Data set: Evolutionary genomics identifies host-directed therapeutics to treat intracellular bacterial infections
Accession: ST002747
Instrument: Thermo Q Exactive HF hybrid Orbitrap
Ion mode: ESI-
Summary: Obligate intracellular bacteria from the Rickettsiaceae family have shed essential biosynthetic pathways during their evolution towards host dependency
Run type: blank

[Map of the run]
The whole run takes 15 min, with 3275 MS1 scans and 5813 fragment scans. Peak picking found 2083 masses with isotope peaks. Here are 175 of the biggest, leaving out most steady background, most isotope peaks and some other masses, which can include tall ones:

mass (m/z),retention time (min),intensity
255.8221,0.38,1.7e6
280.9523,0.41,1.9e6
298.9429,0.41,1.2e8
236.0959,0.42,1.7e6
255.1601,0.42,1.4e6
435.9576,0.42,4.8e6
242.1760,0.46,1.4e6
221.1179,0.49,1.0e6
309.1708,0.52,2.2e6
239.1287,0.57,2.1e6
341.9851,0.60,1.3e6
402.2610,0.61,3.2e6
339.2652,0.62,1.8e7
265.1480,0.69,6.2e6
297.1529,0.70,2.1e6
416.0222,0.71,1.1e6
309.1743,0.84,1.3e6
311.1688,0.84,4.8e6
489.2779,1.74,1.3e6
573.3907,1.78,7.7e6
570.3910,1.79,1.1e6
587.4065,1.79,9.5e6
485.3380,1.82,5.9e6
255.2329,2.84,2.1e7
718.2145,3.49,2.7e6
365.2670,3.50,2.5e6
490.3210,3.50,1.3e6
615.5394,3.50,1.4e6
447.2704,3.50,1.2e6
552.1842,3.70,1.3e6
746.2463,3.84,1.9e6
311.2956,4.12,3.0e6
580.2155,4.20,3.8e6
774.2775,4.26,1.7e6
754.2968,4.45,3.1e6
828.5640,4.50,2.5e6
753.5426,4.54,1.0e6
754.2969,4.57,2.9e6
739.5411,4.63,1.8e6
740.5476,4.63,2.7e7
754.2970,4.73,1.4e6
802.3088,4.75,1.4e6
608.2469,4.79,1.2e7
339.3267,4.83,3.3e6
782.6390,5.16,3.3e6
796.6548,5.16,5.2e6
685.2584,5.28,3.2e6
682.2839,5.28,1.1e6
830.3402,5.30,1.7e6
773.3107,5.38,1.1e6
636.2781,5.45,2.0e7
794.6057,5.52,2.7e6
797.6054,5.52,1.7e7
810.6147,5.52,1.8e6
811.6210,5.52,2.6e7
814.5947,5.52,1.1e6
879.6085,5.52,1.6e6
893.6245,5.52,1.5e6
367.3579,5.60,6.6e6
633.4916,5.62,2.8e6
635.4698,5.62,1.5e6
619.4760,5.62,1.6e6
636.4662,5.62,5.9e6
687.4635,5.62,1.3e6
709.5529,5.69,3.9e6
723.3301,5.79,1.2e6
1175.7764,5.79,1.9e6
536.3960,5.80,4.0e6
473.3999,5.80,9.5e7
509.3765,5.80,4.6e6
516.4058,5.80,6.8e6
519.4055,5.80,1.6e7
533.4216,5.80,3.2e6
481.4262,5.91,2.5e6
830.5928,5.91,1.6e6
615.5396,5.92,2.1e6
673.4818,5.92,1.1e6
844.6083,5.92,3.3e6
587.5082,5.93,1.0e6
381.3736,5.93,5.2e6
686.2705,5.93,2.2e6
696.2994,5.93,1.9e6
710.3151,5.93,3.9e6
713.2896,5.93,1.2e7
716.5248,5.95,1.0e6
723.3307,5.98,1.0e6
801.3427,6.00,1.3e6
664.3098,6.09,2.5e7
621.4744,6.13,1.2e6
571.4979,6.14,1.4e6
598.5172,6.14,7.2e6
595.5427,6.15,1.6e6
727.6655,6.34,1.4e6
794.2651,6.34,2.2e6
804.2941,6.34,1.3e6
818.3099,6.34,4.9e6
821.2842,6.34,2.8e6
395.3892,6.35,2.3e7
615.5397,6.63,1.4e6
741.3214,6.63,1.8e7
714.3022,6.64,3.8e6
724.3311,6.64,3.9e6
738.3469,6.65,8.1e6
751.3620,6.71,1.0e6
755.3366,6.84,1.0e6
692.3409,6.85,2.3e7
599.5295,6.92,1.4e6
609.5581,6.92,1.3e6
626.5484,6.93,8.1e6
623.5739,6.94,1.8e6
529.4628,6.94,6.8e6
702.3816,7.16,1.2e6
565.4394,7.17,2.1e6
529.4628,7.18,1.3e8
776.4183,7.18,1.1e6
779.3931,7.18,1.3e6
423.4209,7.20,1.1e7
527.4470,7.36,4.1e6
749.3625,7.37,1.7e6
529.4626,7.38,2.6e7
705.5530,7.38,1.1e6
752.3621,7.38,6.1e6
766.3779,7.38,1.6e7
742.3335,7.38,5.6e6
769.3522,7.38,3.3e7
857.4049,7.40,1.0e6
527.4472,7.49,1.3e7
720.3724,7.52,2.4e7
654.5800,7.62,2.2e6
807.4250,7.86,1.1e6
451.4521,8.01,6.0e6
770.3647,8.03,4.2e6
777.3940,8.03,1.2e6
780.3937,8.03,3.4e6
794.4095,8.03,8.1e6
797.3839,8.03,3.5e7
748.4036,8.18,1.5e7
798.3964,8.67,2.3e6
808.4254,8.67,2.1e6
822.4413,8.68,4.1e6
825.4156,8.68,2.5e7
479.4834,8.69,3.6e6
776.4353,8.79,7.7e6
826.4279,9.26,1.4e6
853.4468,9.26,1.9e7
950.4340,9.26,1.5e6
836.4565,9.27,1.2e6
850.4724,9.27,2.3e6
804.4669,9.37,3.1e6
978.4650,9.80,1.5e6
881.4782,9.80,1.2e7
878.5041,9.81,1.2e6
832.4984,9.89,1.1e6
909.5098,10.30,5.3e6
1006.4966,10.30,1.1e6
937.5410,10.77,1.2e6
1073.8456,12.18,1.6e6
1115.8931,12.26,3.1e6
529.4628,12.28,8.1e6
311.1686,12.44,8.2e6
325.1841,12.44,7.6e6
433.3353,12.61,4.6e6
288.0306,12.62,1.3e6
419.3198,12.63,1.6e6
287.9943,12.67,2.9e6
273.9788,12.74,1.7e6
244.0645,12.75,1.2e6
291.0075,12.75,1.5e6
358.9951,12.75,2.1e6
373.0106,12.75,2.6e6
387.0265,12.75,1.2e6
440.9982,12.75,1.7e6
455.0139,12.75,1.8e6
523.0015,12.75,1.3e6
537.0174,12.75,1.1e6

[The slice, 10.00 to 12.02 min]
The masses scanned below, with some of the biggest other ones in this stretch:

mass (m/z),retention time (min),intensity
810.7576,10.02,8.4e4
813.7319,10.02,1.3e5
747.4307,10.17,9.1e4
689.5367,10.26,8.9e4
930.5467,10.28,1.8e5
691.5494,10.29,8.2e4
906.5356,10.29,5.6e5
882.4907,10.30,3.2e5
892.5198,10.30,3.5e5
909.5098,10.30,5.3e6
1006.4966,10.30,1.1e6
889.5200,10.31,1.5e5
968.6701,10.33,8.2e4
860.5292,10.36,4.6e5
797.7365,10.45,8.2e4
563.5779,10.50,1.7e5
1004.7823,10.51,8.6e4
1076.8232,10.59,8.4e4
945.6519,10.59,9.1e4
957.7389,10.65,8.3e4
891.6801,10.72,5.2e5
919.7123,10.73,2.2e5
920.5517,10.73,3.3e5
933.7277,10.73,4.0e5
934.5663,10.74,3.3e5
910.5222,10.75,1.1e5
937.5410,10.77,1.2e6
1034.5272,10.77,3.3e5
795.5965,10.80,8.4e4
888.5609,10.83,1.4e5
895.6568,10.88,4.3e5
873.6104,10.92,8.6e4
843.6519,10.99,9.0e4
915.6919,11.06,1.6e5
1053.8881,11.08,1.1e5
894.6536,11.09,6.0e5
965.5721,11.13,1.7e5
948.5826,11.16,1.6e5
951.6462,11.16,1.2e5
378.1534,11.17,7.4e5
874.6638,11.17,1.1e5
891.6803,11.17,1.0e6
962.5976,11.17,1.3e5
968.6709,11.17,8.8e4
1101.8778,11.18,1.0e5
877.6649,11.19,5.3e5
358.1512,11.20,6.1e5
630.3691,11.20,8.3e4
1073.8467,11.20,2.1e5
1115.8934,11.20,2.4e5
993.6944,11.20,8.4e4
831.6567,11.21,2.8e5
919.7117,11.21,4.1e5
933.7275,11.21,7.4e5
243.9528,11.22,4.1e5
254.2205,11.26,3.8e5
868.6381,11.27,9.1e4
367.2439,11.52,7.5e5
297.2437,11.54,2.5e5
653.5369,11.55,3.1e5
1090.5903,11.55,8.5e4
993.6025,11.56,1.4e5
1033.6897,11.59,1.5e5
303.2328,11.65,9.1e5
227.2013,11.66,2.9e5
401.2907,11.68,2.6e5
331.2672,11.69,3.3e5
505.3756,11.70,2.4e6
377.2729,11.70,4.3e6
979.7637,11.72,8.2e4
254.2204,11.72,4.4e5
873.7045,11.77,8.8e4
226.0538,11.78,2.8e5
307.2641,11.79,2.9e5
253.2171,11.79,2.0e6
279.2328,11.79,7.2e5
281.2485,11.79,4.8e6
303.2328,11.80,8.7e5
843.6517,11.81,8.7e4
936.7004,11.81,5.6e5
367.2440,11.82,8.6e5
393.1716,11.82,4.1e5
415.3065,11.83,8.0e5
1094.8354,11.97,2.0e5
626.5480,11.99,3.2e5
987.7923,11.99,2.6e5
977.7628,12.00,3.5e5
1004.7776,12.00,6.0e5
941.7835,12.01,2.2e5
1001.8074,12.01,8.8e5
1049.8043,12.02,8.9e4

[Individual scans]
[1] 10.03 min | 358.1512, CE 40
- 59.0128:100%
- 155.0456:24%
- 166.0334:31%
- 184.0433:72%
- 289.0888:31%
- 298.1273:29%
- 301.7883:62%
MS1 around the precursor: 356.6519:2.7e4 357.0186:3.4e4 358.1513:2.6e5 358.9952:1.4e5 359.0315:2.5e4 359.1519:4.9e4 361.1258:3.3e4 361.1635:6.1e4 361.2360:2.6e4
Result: Reads as metal adduct ion.

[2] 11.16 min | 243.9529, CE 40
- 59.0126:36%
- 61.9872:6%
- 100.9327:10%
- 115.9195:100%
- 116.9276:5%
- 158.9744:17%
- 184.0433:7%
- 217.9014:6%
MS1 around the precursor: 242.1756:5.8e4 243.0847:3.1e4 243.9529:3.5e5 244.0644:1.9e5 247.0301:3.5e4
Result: Reads as inorganic or metal-containing ion.

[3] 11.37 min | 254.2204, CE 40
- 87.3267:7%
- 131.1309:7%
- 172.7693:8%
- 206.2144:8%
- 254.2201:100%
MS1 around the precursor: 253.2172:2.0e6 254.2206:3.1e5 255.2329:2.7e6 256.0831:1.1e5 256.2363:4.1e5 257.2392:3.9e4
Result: Best ion formula, uncertain: C16H29O2-. What was isolated is the M+1 isotope of that ion.

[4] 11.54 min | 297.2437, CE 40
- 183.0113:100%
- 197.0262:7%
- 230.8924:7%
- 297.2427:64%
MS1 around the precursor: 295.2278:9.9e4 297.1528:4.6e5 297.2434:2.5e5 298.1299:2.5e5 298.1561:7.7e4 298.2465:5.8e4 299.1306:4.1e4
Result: Likely formula C18H34O3 ([M-H]-, ion C18H33O3-). The spectrum may be mixed.

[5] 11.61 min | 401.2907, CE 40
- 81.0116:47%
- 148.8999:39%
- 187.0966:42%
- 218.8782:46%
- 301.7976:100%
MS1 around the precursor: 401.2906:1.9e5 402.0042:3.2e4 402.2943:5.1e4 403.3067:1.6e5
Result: Best ion formula, uncertain: C22H41O6-. Much of the strong signal is not assigned to this ion.

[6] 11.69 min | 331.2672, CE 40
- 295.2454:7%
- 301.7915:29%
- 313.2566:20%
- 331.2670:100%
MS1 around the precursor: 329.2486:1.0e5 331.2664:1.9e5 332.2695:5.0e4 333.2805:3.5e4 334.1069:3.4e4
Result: Best ion formula, uncertain: C19H39O2S-. A better scan would help confirm this.

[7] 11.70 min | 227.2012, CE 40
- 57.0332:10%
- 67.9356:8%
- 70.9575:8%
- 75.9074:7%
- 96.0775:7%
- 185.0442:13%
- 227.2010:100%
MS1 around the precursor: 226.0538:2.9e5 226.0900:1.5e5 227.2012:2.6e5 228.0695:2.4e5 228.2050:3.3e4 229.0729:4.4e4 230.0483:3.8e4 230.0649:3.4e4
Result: Best ion formula, uncertain: C14H27O2-.

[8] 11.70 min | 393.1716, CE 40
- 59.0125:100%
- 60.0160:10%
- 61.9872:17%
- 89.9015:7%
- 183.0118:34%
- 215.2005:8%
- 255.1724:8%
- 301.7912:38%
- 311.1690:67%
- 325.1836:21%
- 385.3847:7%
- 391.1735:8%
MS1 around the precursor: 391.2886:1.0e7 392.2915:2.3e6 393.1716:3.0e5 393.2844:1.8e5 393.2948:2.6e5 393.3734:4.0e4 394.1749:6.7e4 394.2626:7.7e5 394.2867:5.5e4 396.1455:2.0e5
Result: Best ion formula, uncertain: C19H30NaO5S-. This ion alone may not settle the call. The spectrum may be mixed.

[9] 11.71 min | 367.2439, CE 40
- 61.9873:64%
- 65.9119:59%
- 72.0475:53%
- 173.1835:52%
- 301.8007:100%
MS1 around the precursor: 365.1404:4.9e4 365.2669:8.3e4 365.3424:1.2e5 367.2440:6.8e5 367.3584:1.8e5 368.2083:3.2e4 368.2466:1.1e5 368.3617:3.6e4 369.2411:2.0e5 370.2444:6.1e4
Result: Best ion formula, uncertain: C19H40ClO2S-. This ion alone may not settle the call. Much of the strong signal is not assigned to this ion.

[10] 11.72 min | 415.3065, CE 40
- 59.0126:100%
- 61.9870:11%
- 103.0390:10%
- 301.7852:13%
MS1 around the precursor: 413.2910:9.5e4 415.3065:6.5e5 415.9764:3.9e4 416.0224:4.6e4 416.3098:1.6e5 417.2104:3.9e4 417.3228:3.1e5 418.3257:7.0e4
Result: Best ion formula, uncertain: C23H43O6-. A better scan would help confirm this.

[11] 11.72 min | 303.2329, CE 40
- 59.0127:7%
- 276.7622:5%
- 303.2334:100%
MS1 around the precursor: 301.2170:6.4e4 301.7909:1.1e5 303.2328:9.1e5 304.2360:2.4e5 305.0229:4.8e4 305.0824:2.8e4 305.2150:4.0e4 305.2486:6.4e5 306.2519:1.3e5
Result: Composition C20H31O2-; not identified further. A better scan would help confirm this.

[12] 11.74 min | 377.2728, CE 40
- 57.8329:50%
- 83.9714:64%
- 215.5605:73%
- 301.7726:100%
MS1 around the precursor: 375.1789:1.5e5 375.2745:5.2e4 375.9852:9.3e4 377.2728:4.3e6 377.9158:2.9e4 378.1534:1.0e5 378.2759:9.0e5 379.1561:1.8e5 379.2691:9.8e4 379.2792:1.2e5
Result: Best ion formula, uncertain: C20H41O4S-. This ion alone may not settle the call. Much of the strong signal is not assigned to this ion.

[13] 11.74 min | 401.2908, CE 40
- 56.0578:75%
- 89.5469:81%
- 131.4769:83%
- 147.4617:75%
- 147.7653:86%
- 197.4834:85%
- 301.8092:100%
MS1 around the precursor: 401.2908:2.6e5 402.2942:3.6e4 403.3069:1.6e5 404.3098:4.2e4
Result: Best ion formula, uncertain: C22H41O6-. A better scan would help confirm this. Much of the strong signal is not assigned to this ion.

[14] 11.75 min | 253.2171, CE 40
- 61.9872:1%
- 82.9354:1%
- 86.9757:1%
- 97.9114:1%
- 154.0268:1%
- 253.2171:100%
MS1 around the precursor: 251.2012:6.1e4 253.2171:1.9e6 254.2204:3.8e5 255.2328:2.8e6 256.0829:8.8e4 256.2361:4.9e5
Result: Best ion formula, uncertain: C16H29O2-.

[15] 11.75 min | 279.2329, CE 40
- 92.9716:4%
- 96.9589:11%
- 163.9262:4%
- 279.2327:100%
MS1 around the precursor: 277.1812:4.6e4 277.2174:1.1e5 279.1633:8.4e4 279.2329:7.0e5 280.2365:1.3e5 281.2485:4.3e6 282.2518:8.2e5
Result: Best ion formula, uncertain: C18H31O2-.

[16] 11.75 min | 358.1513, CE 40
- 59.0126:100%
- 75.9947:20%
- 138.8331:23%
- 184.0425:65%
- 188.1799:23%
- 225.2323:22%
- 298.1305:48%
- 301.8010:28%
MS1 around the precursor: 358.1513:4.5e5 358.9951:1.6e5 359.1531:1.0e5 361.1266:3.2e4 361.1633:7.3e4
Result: Best ion formula, uncertain: C16H24NO8-.

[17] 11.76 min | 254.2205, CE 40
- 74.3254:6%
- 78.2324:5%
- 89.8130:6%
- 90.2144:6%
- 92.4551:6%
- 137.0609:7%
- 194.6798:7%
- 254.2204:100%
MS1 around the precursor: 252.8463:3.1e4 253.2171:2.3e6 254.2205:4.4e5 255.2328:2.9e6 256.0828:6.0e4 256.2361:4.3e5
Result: Best ion formula, uncertain: C16H29O2-. What was isolated is the M+1 isotope of that ion.

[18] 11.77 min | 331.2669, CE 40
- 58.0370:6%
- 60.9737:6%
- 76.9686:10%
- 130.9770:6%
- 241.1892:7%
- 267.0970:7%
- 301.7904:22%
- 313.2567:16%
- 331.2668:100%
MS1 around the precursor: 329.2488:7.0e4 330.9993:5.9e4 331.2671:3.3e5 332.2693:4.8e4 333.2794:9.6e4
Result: Best ion formula, uncertain: C19H39O2S-. A better scan would help confirm this.

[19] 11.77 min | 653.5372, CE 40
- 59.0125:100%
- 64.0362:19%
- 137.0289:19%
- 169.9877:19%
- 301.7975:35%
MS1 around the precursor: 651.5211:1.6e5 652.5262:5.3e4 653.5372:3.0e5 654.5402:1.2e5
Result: Best ion formula, uncertain: C39H73O7-. A better scan would help confirm this.

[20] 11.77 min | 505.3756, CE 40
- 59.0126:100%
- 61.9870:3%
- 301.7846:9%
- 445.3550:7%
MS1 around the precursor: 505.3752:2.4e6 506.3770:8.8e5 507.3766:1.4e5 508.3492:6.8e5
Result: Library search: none. Formula candidates: C28H49N4O4-, score 0.37.

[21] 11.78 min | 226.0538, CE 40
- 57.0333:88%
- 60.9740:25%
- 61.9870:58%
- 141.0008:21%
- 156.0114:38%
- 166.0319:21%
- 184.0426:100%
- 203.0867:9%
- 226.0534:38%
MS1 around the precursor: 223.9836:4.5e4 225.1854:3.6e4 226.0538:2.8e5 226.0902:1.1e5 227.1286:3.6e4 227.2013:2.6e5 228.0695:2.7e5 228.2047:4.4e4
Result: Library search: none. No formula scored well. Precursor loses C2H2O to 184.0426, C2H4O2 to 166.0319.

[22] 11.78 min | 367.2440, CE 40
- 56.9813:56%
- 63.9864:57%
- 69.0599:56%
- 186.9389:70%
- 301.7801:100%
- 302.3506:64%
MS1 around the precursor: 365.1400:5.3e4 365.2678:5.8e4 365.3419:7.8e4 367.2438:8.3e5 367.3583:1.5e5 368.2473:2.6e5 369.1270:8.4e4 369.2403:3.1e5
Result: Best ion formula, uncertain: C19H40ClO2S-. This ion alone may not settle the call. Much of the strong signal is not assigned to this ion.

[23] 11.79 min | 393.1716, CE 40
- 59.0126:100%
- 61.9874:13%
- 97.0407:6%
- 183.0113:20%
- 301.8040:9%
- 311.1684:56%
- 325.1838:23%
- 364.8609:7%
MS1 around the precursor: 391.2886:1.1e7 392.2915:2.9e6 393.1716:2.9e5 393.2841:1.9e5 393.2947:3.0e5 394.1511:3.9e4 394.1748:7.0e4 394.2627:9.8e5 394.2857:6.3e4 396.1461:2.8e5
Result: Best ion formula, uncertain: C19H30NaO5S-. This ion alone may not settle the call. The spectrum may be mixed.

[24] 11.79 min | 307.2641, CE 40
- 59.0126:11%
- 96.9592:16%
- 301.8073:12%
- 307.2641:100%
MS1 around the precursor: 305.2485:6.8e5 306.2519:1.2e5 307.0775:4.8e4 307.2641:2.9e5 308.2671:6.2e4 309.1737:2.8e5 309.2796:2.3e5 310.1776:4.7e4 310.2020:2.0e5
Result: Best ion formula, uncertain: C20H35O2-.

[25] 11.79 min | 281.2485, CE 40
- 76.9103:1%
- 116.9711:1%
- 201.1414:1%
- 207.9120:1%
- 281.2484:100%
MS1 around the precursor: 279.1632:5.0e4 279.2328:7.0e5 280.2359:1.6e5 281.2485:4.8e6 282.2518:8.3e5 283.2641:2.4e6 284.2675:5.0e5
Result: Best ion formula, uncertain: C18H33O2-.

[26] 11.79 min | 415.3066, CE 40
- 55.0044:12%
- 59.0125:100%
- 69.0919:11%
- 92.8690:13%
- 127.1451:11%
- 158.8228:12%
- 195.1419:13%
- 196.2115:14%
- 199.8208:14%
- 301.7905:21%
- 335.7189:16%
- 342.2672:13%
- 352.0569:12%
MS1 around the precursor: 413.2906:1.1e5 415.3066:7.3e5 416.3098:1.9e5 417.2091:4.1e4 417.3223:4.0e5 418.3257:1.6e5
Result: Best ion formula, uncertain: C23H43O6-. A better scan would help confirm this. Much of the strong signal is not assigned to this ion.

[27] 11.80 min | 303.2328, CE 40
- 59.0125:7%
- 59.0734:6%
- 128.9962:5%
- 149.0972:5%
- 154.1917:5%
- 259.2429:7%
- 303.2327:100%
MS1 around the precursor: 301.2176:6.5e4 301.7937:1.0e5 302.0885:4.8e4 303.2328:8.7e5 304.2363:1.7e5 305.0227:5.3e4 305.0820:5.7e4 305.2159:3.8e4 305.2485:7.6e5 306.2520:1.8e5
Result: Likely formula C20H32O2 ([M-H]-, ion C20H31O2-).

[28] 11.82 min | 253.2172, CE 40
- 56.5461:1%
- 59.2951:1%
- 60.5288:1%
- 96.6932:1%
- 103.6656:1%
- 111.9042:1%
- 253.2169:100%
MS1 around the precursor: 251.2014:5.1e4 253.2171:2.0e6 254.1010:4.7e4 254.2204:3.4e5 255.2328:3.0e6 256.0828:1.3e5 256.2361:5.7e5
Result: Composition C16H29O2-; not identified further. A better scan would help confirm this.

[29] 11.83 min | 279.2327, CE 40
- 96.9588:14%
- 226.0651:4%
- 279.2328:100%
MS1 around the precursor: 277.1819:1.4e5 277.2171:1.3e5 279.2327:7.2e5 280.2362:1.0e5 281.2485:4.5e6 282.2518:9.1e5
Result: Composition C18H31O2-; not identified further. A better scan would help confirm this.

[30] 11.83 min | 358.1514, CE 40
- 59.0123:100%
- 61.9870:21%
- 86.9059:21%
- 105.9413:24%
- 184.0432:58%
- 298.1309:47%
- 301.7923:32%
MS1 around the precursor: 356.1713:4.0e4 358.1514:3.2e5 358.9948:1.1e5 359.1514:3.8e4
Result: Reads as metal adduct ion.

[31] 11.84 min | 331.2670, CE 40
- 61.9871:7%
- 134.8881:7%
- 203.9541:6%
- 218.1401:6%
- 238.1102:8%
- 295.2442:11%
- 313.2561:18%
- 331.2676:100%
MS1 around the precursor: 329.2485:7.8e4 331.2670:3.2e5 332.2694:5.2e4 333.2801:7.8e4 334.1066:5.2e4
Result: Best ion formula, uncertain: C19H39O2S-. A better scan would help confirm this.

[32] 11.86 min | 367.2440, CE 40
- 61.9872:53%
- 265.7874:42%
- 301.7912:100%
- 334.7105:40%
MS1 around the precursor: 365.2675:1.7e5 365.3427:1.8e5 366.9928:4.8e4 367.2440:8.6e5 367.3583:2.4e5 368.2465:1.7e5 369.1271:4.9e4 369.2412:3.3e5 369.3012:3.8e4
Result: Best ion formula, uncertain: C19H40ClO2S-. This ion alone may not settle the call.

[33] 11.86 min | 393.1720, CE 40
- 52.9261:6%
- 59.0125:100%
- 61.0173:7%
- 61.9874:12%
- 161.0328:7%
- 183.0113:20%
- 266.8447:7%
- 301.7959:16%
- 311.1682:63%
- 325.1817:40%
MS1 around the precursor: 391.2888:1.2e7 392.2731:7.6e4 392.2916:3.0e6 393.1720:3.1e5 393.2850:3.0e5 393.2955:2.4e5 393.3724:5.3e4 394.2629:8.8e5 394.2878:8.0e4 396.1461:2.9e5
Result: Best ion formula, uncertain: C19H30NaO5S-. This ion alone may not settle the call. The spectrum may be mixed.

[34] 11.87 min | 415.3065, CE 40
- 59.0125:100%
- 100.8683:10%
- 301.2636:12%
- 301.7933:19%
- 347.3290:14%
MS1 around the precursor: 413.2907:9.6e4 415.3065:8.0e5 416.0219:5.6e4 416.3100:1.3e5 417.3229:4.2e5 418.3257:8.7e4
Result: Best ion formula, uncertain: C23H43O6-.

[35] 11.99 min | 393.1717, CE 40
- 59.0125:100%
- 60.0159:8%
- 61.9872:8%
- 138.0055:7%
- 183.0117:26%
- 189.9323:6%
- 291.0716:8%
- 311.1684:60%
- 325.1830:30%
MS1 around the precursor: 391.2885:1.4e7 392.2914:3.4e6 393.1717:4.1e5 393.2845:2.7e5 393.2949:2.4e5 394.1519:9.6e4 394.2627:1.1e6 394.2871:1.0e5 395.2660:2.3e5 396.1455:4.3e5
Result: Composition C19H30NaO5S-; not identified further. This ion alone may not settle the call. The spectrum may be mixed.
Fragment ions:
183.0117 C8H7O3S-
311.1684 C17H27O3S- loss of C2H3NaO2

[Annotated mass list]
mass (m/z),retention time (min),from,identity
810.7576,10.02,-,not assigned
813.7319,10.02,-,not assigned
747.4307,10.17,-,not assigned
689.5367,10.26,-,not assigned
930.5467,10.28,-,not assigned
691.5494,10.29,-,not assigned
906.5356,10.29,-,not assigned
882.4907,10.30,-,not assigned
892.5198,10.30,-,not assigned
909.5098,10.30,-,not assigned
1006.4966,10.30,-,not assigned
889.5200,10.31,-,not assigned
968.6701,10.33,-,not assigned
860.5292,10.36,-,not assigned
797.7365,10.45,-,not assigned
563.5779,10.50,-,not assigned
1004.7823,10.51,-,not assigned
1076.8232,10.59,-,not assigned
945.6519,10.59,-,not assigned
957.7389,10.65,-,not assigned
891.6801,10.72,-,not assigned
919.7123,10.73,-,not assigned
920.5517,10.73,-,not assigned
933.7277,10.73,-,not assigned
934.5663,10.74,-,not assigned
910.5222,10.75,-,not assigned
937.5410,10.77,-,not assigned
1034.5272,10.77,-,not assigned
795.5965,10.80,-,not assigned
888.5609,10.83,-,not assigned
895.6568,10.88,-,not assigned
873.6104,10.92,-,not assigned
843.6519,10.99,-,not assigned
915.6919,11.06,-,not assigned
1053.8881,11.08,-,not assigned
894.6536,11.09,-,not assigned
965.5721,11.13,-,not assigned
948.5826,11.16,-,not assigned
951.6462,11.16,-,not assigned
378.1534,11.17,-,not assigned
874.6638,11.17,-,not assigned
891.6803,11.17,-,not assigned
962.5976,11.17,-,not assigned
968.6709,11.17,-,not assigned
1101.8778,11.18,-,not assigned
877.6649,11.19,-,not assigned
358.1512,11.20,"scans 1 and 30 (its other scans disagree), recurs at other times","probably a metal adduct ion (perhaps background, or a peak's tail)"
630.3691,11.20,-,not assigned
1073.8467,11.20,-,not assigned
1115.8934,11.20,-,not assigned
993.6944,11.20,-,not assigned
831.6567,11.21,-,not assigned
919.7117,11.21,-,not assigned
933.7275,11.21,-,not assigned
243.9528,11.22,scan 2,probably an inorganic or metal-containing ion
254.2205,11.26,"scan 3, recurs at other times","perhaps an isotope peak of C16H29O2- (perhaps background, or a peak's tail)"
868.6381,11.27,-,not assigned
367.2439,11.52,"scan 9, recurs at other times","tentatively C19H40ClO2S- (the spectrum may be mixed) (perhaps background, or a peak's tail)"
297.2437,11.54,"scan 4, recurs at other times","probably C18H34O3 [M-H]- (the spectrum may be mixed) (perhaps background, or a peak's tail)"
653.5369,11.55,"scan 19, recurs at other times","tentatively C39H73O7- (perhaps background, or a peak's tail)"
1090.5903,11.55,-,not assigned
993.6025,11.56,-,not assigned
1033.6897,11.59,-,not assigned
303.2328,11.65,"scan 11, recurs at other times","probably C20H31O2- (perhaps background, or a peak's tail)"
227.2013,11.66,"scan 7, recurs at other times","tentatively C14H27O2- (perhaps background, or a peak's tail)"
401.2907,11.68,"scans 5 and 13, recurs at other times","tentatively C22H41O6- (the spectrum may be mixed) (perhaps background, or a peak's tail)"
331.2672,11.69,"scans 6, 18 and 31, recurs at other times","tentatively C19H39O2S- (perhaps background, or a peak's tail)"
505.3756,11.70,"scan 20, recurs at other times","not assigned (perhaps background, or a peak's tail)"
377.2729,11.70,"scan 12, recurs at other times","tentatively C20H41O4S- (the spectrum may be mixed) (perhaps background, or a peak's tail)"
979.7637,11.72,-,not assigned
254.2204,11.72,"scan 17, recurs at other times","perhaps an isotope peak of C16H29O2- (perhaps background, or a peak's tail)"
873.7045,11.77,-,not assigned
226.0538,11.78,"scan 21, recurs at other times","not assigned (perhaps background, or a peak's tail)"
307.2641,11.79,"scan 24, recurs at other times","tentatively C20H35O2- (perhaps background, or a peak's tail)"
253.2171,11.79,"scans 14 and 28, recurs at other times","tentatively C16H29O2- (perhaps background, or a peak's tail)"
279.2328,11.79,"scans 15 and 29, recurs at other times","tentatively C18H31O2- (perhaps background, or a peak's tail)"
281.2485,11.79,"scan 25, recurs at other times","tentatively C18H33O2- (perhaps background, or a peak's tail)"
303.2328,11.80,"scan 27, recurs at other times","probably C20H32O2 [M-H]- (perhaps background, or a peak's tail)"
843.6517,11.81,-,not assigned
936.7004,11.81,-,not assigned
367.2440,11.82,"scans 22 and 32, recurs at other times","tentatively C19H40ClO2S- (the spectrum may be mixed) (perhaps background, or a peak's tail)"
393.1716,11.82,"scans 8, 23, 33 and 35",tentatively C19H30NaO5S- (the spectrum may be mixed)
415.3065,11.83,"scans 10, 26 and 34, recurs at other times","tentatively C23H43O6- (perhaps background, or a peak's tail)"
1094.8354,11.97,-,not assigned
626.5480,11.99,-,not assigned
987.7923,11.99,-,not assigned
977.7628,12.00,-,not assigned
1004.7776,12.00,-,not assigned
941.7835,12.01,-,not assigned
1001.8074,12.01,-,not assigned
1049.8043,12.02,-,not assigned